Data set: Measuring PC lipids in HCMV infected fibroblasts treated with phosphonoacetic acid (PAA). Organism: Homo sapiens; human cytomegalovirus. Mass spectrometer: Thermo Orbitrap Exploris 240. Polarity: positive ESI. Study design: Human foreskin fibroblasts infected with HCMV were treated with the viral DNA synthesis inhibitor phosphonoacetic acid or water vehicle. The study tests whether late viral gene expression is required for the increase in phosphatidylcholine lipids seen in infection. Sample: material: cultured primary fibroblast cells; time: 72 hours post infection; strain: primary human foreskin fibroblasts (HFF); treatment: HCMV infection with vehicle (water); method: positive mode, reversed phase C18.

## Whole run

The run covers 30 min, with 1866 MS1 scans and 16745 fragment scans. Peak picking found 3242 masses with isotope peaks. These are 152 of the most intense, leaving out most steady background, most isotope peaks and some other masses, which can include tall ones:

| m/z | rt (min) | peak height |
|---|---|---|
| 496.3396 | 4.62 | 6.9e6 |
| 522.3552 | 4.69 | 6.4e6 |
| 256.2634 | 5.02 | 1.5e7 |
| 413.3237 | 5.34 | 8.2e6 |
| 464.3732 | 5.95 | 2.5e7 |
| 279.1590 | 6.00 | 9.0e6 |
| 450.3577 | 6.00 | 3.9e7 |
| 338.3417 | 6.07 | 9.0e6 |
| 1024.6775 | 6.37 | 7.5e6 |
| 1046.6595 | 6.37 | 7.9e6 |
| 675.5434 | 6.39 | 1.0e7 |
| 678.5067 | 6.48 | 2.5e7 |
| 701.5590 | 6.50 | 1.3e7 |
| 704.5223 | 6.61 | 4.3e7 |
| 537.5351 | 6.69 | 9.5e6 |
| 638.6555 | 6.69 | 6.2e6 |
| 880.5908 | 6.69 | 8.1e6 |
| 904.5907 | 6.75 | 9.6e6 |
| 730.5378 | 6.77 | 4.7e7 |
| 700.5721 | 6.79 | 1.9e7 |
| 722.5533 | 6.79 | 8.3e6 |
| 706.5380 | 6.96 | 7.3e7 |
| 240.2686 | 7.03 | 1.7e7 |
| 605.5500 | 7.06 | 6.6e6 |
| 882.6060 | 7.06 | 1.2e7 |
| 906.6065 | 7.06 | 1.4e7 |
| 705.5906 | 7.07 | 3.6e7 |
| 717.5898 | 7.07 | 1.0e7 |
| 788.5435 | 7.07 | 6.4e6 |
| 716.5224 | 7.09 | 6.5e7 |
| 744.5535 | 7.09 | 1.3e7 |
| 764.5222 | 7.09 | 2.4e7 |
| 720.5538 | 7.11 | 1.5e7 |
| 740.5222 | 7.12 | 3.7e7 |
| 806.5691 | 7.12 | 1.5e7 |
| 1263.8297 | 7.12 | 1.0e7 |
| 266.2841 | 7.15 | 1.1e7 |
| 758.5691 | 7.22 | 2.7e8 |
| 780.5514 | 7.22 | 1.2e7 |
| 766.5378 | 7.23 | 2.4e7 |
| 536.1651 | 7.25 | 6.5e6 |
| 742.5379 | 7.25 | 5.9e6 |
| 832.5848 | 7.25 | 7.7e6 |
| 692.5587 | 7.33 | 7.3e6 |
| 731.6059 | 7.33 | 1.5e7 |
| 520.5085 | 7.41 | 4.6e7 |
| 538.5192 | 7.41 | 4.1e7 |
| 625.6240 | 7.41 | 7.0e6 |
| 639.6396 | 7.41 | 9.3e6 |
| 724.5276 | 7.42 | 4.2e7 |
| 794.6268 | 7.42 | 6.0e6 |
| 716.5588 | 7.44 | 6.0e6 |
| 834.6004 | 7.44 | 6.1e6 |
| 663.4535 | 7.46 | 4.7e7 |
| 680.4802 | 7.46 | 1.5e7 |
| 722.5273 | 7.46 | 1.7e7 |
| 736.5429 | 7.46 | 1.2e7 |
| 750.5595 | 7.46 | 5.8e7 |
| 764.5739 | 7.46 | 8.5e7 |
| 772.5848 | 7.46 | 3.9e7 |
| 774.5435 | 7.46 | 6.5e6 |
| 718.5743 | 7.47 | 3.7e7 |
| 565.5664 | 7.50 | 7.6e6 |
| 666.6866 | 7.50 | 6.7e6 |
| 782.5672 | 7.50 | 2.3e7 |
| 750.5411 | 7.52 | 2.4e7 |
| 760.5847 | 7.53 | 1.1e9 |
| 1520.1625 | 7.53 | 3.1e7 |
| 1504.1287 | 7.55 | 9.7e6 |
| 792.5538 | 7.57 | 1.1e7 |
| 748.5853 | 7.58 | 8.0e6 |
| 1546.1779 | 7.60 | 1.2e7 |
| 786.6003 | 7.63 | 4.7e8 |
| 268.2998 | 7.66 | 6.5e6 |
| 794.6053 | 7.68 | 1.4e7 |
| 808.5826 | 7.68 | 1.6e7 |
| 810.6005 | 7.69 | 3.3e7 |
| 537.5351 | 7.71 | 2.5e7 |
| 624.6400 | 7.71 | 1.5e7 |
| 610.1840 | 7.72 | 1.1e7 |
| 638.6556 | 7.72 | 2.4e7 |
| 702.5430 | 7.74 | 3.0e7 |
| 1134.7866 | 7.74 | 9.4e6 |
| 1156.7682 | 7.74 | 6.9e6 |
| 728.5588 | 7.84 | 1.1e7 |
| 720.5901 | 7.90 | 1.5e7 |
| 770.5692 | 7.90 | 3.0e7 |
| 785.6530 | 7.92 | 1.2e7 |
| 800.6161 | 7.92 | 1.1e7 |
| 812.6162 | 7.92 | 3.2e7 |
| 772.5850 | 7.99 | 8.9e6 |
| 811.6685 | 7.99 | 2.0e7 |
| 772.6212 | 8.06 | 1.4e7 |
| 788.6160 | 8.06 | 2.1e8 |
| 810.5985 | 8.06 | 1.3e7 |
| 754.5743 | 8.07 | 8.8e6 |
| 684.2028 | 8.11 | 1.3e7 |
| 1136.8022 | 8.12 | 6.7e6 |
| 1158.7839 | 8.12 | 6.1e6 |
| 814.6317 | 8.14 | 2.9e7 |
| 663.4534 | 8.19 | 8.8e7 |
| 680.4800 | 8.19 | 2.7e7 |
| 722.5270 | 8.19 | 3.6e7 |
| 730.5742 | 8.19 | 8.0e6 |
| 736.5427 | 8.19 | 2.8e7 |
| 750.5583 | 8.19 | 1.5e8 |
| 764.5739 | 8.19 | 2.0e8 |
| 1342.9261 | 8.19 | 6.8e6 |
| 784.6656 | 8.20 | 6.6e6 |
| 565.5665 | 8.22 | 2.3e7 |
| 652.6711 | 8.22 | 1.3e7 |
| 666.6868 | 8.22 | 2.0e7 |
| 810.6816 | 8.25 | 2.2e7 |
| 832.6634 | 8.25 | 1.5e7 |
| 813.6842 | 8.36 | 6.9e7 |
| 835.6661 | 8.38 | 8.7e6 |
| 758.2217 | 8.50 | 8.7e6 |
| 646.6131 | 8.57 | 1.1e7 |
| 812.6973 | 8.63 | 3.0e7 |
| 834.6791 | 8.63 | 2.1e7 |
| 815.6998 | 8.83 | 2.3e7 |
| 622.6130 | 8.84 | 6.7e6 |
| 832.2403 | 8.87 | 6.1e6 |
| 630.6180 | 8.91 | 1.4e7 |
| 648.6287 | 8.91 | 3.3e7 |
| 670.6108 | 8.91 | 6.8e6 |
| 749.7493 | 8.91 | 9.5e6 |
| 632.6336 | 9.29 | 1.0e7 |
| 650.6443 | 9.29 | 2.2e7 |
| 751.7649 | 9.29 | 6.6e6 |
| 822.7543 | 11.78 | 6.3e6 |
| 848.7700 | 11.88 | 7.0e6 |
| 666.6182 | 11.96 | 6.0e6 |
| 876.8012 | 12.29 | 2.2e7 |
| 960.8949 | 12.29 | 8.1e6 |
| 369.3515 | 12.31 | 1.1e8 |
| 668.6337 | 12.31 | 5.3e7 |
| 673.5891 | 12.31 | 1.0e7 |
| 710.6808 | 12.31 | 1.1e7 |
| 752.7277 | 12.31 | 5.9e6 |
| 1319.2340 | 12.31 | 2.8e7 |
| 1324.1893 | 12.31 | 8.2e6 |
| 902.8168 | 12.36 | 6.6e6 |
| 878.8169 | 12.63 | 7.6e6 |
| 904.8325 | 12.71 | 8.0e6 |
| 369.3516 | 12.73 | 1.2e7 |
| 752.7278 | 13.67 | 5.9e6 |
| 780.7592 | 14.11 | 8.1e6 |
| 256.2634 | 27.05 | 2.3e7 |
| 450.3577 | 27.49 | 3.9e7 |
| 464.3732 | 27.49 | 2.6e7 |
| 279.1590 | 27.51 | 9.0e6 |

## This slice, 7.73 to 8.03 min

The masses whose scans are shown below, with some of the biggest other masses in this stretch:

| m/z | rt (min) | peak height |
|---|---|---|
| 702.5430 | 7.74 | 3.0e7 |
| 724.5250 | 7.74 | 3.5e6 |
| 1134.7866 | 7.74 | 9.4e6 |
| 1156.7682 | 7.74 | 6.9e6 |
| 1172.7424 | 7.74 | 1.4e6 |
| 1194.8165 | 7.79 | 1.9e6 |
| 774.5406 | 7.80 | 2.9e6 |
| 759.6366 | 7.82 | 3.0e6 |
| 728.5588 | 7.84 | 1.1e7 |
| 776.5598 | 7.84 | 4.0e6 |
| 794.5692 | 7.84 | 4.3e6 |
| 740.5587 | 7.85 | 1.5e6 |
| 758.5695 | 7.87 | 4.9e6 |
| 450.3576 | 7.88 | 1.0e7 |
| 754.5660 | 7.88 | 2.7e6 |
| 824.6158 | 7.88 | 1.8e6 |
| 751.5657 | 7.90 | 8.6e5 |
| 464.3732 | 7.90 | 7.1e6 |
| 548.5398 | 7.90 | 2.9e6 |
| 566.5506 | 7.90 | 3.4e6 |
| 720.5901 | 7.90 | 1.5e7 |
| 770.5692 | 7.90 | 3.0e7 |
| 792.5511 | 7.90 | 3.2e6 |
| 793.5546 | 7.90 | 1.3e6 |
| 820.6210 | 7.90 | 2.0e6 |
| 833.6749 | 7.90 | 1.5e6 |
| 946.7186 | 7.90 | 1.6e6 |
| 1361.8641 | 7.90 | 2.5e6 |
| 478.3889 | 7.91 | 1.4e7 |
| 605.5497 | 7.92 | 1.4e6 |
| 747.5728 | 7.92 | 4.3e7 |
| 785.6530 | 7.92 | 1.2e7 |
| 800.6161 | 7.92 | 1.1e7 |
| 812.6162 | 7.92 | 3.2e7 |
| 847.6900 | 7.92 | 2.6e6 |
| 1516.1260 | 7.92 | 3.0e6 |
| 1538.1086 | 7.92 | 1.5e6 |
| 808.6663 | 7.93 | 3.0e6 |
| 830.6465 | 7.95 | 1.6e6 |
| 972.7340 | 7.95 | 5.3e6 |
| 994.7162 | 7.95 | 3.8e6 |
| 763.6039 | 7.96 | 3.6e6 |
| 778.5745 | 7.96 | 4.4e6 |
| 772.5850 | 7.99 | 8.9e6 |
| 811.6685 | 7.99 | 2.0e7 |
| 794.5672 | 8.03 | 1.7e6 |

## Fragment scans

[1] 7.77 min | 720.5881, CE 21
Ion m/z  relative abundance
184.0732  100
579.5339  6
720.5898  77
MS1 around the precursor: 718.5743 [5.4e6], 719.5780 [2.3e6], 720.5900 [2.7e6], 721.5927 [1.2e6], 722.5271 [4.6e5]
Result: Lipid PC O-32:0 (C40H82NO7P, [M+H]+); chains and positions are not fixed. Estimated probability 0.91.
Assigned peaks: 720.5898 C40H83NO7P+ precursor | 579.5339 C37H71O4+ | 184.0732 C5H15NO4P+

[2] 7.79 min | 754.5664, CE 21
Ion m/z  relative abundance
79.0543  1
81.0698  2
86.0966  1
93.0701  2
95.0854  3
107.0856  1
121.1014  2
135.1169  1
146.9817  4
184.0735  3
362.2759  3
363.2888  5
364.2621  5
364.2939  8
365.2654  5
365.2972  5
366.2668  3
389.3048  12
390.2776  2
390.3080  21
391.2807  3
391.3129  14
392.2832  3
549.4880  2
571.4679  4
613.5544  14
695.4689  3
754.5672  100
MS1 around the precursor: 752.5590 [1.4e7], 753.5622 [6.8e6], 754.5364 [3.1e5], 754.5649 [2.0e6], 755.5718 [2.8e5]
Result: Unknown.

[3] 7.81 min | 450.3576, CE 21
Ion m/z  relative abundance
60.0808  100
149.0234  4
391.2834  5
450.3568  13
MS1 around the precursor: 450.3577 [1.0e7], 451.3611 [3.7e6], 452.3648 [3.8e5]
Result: Composition C27H48NO4+; not identified further. Estimated probability 0.97.
Assigned peaks: 450.3568 C27H48NO4+ precursor | 391.2834 C24H39O4+ loss of C3H9N | 60.0808 C3H10N+

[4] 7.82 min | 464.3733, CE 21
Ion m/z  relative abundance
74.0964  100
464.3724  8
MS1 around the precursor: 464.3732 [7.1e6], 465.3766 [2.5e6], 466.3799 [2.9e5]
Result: Ion formula probably C28H50NO4+. Estimated probability 0.78.
Assigned peaks: 464.3724 C28H50NO4+ precursor | 74.0964 C4H12N+

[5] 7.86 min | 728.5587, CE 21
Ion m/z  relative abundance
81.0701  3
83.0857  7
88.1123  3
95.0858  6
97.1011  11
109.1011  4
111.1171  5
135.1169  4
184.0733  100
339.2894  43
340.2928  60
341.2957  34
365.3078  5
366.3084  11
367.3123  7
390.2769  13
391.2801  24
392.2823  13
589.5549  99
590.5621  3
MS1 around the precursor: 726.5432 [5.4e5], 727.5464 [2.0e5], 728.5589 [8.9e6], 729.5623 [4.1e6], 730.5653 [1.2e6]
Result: Composition C41H79NO7P+; not identified further. Estimated probability 0.99. Class: Glycerophospholipids.
Assigned peaks: 589.5549 C39H73O3+ | 390.2769 C20H41NO4P+ | 339.2894 C21H39O3+ | 184.0733 C5H15NO4P+ | 111.1171 C8H15+ | 97.1011 C7H13+ | 95.0858 C7H11+ | 83.0857 C6H11+

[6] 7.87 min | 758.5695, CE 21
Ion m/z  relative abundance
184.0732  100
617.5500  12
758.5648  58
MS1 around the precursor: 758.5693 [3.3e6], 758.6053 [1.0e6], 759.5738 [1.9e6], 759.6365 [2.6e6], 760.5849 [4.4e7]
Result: Composition C42H81NO8P+; not identified further. Estimated probability 0.99. Class: Glycerophospholipids.
Assigned peaks: 758.5648 C42H81NO8P+ precursor | 617.5500 C40H73O4+ | 184.0732 C5H15NO4P+

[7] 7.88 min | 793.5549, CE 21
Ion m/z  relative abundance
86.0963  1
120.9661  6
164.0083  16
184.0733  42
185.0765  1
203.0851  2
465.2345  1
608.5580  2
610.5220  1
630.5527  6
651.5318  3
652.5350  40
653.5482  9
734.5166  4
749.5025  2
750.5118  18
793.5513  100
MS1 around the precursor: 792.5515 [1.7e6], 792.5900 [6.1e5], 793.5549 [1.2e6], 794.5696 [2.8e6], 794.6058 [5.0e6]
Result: Ion formula probably C43H80NNaO8P+. What was isolated is the M+1 isotope of that ion.

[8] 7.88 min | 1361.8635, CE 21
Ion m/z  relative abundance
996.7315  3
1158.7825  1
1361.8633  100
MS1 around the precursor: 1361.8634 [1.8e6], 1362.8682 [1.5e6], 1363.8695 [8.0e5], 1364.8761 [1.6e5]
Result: Ion C68H126N2NaO23+, likely [M+Na]+ of C68H126N2O23; structure open. Estimated probability 0.85.
Chance of each structure for C68H126N2O23 [M+Na]+: 0.05 iGb4Cer d18:1/24:0, CCCCCCCCCCCCCC=CC(O)C(COC1OC(CO)C(OC2OC(CO)C(O)C(OC3OC(CO)C(O)C(OC4OC(CO)C(O)C(O)C4NC(C)=O)C3O)C2O)C(O)C1O)NC(=O)CCCCCCCCCCCCCCCCCCCCCCC | 0.05 Gb4Cer d18:1/24:0, CCCCCCCCCCCCCC=CC(O)C(COC1OC(CO)C(OC2OC(CO)C(OC3OC(CO)C(O)C(OC4OC(CO)C(O)C(O)C4NC(C)=O)C3O)C(O)C2O)C(O)C1O)NC(=O)CCCCCCCCCCCCCCCCCCCCCCC | 0.90 something else
Assigned peaks: 1361.8633 C68H126N2NaO23+ precursor | 1158.7825 C60H113NNaO18+

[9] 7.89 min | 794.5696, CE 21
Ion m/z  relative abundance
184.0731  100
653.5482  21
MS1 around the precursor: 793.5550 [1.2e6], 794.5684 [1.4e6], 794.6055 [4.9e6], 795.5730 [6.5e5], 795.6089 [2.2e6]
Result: Composition C45H81NO8P+; not identified further. Estimated probability 0.99. Class: Glycerophospholipids.
Assigned peaks: 184.0731 C5H15NO4P+

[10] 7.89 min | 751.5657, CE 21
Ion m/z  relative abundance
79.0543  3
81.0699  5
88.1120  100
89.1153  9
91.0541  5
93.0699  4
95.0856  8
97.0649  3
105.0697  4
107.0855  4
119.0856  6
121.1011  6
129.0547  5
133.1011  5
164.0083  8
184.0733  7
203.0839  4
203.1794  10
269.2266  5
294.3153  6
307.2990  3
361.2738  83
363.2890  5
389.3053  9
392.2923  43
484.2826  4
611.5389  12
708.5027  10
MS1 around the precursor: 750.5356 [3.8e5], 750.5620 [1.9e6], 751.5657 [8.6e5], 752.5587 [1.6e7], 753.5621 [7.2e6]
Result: No annotation.

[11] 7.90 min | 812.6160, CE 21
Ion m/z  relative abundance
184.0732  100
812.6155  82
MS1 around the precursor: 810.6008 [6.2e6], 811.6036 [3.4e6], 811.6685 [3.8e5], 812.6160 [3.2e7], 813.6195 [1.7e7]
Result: Ion C46H87NO8P+, likely [M+H]+ of C46H86NO8P; structure open. Estimated probability 0.89. Class: Glycerophospholipids.
Assigned peaks: 812.6155 C46H87NO8P+ precursor | 184.0732 C5H15NO4P+

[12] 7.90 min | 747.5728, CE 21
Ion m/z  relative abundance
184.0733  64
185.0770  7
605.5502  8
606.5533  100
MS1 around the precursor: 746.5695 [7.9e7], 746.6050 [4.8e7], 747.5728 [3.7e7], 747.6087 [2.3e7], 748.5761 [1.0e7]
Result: Ion formula probably C41H81NO8P+. What was isolated is the M+1 isotope of that ion.

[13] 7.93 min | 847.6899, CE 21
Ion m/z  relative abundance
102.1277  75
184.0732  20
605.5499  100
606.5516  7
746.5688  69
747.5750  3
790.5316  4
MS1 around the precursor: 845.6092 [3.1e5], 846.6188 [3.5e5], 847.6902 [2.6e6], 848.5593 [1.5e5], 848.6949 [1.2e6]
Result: Tentatively the lipid PC 39:1 (C47H92NO8P, [M+NH4]+). Estimated probability 0.50.
Assigned peaks: 746.5688 C41H81NO8P+ | 605.5499 C39H73O4+ | 184.0732 C5H15NO4P+ | 102.1277 C6H16N+

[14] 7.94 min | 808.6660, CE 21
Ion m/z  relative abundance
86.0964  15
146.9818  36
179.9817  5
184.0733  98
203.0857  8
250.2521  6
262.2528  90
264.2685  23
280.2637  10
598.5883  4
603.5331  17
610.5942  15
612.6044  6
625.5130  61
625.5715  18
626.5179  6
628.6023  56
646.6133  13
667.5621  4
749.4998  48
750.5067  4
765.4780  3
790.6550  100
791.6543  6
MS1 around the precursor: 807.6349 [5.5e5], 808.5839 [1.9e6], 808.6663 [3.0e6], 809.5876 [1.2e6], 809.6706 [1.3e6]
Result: Mass differences fit H2O to 790.6550, C6H10O5 to 646.6133, C6H12O6 to 628.6023.

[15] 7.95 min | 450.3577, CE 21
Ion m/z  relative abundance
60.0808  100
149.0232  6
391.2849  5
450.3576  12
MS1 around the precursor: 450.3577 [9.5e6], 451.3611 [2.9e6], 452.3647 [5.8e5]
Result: Composition C27H48NO4+; not identified further. Estimated probability 0.97.
Assigned peaks: 450.3576 C27H48NO4+ precursor | 391.2849 C24H39O4+ loss of C3H9N | 149.0232 C8H5O3+ | 60.0808 C3H10N+

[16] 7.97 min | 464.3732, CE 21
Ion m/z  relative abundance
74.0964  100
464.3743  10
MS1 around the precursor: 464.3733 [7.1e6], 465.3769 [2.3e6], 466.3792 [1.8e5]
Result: Ion formula probably C28H50NO4+. Estimated probability 0.78.
Assigned peaks: 464.3743 C28H50NO4+ precursor | 74.0964 C4H12N+

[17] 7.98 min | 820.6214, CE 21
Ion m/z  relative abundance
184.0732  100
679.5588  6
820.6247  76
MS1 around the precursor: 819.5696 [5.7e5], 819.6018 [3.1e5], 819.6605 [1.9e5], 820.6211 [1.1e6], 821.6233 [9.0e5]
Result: Lipid: PC O-40:6 (C48H86NO7P, [M+H]+).
Assigned peaks: 820.6247 C48H87NO7P+ precursor | 184.0732 C5H15NO4P+

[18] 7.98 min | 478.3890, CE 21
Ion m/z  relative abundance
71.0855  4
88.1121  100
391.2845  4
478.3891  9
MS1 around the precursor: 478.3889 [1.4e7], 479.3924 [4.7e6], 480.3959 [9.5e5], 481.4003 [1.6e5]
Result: Ion formula probably C29H52NO4+. Estimated probability 0.78.
Assigned peaks: 478.3891 C29H52NO4+ precursor | 88.1121 C5H14N+ | 71.0855 C5H11+

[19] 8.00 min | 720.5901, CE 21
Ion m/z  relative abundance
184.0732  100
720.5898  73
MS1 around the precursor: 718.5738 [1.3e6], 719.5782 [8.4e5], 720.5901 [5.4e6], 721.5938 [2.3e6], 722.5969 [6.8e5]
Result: Probably PC O-32:0, C40H82NO7P, as [M+H]+. Estimated probability 0.72.
Assigned peaks: 720.5898 C40H83NO7P+ precursor | 184.0732 C5H15NO4P+

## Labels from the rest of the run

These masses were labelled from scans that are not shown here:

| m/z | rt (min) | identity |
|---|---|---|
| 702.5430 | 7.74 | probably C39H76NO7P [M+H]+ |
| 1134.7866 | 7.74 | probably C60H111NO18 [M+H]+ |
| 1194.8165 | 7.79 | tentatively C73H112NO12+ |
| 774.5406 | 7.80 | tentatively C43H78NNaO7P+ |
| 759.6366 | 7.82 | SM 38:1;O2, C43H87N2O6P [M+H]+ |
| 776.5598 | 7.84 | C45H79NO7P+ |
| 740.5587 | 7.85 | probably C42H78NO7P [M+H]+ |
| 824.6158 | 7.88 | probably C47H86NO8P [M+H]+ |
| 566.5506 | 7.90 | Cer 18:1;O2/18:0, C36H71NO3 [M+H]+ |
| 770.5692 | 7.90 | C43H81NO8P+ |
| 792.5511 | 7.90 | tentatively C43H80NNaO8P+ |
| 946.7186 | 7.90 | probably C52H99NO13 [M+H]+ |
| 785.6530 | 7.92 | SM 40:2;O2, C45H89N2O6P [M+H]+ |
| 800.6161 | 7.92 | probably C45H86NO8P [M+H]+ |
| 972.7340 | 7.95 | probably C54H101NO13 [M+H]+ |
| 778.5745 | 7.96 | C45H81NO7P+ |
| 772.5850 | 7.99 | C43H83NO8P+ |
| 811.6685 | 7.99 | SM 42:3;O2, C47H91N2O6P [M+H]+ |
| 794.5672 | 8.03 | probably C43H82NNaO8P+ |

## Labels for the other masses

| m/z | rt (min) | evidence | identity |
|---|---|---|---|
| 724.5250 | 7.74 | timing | probably [M+Na]+ of the molecule that gives 702.5430 (C39H76NO7P) |
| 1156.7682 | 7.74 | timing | probably [M+Na]+ of the molecule that gives 1134.7866 (C60H111NO18) |
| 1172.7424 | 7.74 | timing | probably [M+K]+ of the molecule that gives 1134.7866 (C60H111NO18) |
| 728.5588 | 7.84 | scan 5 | C41H79NO7P+ |
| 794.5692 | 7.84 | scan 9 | C45H81NO8P+ |
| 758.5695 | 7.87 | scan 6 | C42H81NO8P+ |
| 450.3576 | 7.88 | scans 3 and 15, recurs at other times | C27H48NO4+ (perhaps background, or a peak's tail) |
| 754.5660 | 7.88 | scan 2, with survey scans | probably an isotope peak of 752.5589 |
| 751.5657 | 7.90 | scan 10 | no label |
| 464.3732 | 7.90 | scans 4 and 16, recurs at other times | tentatively C28H50NO4+ (perhaps background, or a peak's tail) |
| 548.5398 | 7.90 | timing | probably [M+H-H2O]+ of the molecule that gives 566.5506 (Cer 18:1;O2/18:0) |
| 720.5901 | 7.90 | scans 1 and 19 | PC O-32:0, C40H82NO7P [M+H]+ |
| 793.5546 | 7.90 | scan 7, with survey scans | probably an isotope peak of 792.5511 |
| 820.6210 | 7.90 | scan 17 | PC O-40:6, C48H86NO7P [M+H]+ |
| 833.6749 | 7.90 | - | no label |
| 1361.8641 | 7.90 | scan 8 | probably C68H126N2O23 [M+Na]+ |
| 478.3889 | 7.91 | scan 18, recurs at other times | tentatively C29H52NO4+ (perhaps background, or a peak's tail) |
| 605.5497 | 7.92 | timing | probably an in-source fragment of the molecule that gives 847.6900 (tentatively PC 39:1) |
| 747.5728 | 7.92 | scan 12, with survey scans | probably an isotope peak of 746.5695 |
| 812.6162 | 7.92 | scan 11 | probably C46H86NO8P [M+H]+ |
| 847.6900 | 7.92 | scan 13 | tentatively PC 39:1, C47H92NO8P [M+NH4]+ |
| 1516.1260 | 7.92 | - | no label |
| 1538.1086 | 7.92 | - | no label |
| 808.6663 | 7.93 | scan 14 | no label |
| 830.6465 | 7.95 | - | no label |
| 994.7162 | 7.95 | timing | probably [M+Na]+ of the molecule that gives 972.7340 (C54H101NO13) |
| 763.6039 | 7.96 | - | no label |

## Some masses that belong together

- At 7.74 min, 2 masses probably come from one molecule, C39H76NO7P: 702.5430 [M+H]+ and 724.5250 [M+Na]+.
- At 7.74 min, 3 masses probably come from one molecule, C60H111NO18: 1134.7866 [M+H]+, 1156.7682 [M+Na]+ and 1172.7424 [M+K]+.
- At 7.90 min, 2 masses probably come from one molecule, Cer 18:1;O2/18:0 (C36H71NO3): 566.5506 [M+H]+ and 548.5398 [M+H-H2O]+.
- At 7.92 min, 2 masses probably come from one molecule, tentatively PC 39:1 (C47H92NO8P): 847.6900 [M+NH4]+ and 605.5497 fragment.
- At 7.95 min, 2 masses probably come from one molecule, C54H101NO13: 972.7340 [M+H]+ and 994.7162 [M+Na]+.